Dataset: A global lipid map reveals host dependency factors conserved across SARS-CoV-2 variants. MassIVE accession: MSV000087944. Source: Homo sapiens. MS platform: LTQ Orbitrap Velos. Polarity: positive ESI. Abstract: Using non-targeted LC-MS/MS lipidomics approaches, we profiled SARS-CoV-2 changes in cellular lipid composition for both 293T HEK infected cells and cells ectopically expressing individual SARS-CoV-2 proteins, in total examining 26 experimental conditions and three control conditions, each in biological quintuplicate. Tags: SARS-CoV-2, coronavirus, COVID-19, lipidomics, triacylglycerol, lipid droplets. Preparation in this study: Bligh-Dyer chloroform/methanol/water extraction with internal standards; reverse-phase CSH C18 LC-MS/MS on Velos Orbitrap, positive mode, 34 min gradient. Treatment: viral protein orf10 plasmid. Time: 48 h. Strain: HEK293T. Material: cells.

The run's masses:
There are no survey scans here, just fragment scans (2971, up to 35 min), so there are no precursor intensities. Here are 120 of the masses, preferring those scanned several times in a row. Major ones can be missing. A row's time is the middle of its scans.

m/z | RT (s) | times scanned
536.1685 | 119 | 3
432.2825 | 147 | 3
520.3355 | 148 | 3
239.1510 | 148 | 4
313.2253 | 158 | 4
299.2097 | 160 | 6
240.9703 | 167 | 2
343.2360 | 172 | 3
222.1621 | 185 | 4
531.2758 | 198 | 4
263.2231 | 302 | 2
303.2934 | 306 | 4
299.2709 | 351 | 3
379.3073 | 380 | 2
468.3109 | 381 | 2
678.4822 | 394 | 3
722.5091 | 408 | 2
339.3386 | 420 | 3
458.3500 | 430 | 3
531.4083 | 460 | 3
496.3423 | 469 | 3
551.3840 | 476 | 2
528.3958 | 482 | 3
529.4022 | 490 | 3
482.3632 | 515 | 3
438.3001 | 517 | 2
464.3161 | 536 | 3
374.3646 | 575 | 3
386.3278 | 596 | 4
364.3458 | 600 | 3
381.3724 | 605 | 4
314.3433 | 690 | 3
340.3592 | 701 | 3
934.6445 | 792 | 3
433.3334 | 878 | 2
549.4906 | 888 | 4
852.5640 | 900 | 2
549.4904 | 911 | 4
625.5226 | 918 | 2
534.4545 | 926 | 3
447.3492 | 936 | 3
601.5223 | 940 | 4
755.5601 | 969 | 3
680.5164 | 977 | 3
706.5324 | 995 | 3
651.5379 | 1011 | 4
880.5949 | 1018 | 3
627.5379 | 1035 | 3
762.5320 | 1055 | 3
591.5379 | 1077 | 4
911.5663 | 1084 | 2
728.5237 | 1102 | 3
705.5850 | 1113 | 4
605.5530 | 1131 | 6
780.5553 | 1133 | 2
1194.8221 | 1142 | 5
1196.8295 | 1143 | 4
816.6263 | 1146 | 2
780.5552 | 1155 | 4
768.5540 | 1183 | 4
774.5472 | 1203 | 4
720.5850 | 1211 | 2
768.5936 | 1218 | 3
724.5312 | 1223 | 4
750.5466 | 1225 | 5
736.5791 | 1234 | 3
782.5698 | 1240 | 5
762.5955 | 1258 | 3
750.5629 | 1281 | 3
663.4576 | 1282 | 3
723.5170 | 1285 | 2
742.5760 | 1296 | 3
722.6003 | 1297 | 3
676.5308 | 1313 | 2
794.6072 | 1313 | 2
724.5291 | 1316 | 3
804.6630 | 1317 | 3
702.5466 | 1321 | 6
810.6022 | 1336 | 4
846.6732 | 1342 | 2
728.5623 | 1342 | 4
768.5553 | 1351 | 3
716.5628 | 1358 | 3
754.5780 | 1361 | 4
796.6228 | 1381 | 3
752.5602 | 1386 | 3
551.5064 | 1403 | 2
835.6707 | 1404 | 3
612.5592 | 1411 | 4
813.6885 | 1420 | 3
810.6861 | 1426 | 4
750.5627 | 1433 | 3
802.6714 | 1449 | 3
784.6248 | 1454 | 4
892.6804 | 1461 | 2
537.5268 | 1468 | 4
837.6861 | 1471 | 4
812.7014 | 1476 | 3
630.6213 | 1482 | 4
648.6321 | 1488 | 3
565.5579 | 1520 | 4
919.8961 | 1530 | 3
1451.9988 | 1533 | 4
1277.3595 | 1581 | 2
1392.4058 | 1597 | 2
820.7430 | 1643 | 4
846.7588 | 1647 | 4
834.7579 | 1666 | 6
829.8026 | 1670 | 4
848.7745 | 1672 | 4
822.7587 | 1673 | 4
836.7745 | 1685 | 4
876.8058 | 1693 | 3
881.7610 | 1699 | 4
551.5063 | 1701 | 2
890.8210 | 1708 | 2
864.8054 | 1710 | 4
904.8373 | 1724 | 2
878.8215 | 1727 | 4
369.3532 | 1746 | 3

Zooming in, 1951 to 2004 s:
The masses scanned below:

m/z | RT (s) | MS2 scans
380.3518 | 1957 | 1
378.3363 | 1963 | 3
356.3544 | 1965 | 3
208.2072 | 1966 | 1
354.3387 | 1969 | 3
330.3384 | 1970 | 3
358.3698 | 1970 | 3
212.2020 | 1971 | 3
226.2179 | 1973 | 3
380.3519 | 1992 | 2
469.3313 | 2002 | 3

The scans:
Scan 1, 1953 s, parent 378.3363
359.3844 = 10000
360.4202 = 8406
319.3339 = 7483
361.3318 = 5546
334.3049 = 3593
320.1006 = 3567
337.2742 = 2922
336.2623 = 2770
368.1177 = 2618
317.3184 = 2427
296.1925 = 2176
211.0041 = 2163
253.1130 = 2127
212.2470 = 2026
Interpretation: Composition C22H45NNaO2+; not identified further. Another ion of the same compound would help confirm this. Some main peaks are unassigned, so the spectrum may be mixed.

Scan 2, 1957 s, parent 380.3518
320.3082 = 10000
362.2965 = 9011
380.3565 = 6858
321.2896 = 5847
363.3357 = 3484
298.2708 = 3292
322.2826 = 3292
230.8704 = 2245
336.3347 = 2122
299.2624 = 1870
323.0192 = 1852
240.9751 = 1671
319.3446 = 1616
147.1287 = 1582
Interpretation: Ion formula probably C22H47NNaO2+. Another ion of the same compound would help confirm this.

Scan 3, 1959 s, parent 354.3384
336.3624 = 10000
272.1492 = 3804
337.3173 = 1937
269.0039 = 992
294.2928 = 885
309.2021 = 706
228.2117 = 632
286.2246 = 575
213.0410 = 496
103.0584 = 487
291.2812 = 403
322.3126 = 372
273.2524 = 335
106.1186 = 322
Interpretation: Ion formula probably C22H44NO2+. Some main peaks are unassigned, so the spectrum may be mixed.

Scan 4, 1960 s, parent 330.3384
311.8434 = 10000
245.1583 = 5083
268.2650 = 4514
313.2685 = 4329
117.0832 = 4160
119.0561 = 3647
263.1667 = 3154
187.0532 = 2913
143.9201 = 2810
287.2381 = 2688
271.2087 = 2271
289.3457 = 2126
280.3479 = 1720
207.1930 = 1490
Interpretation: Ion formula probably C20H44NO2+. Some main peaks are unassigned, so the spectrum may be mixed.

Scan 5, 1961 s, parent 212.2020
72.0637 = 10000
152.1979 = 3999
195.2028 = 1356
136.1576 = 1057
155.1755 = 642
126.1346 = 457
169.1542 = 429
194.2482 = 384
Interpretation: Ion formula probably C13H26NO+. Some main peaks are unassigned, so the spectrum may be mixed.

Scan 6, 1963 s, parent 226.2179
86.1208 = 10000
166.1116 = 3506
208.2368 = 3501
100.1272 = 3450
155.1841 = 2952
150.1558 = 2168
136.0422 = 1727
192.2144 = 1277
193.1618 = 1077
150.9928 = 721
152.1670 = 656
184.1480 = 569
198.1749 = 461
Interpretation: Ion formula probably C14H28NO+. A better scan would help confirm this. Some main peaks are unassigned, so the spectrum may be mixed.

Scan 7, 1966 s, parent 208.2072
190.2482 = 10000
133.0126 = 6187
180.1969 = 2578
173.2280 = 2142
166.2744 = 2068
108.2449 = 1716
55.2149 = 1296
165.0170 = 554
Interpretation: Ion formula probably C14H26N+. Some main peaks are unassigned, so the spectrum may be mixed.

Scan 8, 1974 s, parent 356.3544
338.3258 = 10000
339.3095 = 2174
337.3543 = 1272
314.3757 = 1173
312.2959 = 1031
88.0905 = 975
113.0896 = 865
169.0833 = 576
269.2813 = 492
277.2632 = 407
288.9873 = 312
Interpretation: Ion formula probably C22H46NO2+. Some main peaks are unassigned, so the spectrum may be mixed.

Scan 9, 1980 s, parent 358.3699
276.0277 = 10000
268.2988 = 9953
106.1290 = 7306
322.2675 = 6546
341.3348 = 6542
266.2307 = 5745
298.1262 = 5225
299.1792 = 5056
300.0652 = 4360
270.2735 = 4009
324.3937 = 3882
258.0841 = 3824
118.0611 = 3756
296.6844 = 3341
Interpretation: Ion formula probably C22H48NO2+.

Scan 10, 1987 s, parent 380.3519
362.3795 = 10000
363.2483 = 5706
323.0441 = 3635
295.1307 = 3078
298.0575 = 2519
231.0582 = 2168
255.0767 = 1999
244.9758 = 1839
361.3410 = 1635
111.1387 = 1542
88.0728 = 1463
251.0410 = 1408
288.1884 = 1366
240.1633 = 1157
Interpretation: Ion formula probably C22H47NNaO2+. Another ion of the same compound would help confirm this.

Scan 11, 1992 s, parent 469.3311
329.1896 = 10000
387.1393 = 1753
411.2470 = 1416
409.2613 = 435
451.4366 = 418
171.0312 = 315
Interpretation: Ion formula probably C28H46NaO4+. A better scan would help confirm this. Some main peaks are unassigned, so the spectrum may be mixed.

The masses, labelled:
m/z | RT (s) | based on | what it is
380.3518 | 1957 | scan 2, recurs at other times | tentatively C22H47NNaO2+ (perhaps background, or a peak's tail)
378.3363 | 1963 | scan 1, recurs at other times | probably C22H45NNaO2+ (the spectrum may be mixed) (perhaps background, or a peak's tail)
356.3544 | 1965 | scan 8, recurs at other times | tentatively C22H46NO2+ (the spectrum may be mixed) (perhaps background, or a peak's tail)
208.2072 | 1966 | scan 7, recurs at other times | tentatively C14H26N+ (the spectrum may be mixed) (perhaps background, or a peak's tail)
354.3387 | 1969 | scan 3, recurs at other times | tentatively C22H44NO2+ (the spectrum may be mixed) (perhaps background, or a peak's tail)
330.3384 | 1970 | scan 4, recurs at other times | tentatively C20H44NO2+ (the spectrum may be mixed) (perhaps background, or a peak's tail)
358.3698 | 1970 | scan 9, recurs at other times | tentatively C22H48NO2+ (perhaps background, or a peak's tail)
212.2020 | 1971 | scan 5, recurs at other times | tentatively C13H26NO+ (the spectrum may be mixed) (perhaps background, or a peak's tail)
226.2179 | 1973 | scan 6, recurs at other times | tentatively C14H28NO+ (the spectrum may be mixed) (perhaps background, or a peak's tail)
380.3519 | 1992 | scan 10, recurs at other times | tentatively C22H47NNaO2+ (perhaps background, or a peak's tail)
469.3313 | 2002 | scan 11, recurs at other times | tentatively C28H46NaO4+ (the spectrum may be mixed) (perhaps background, or a peak's tail)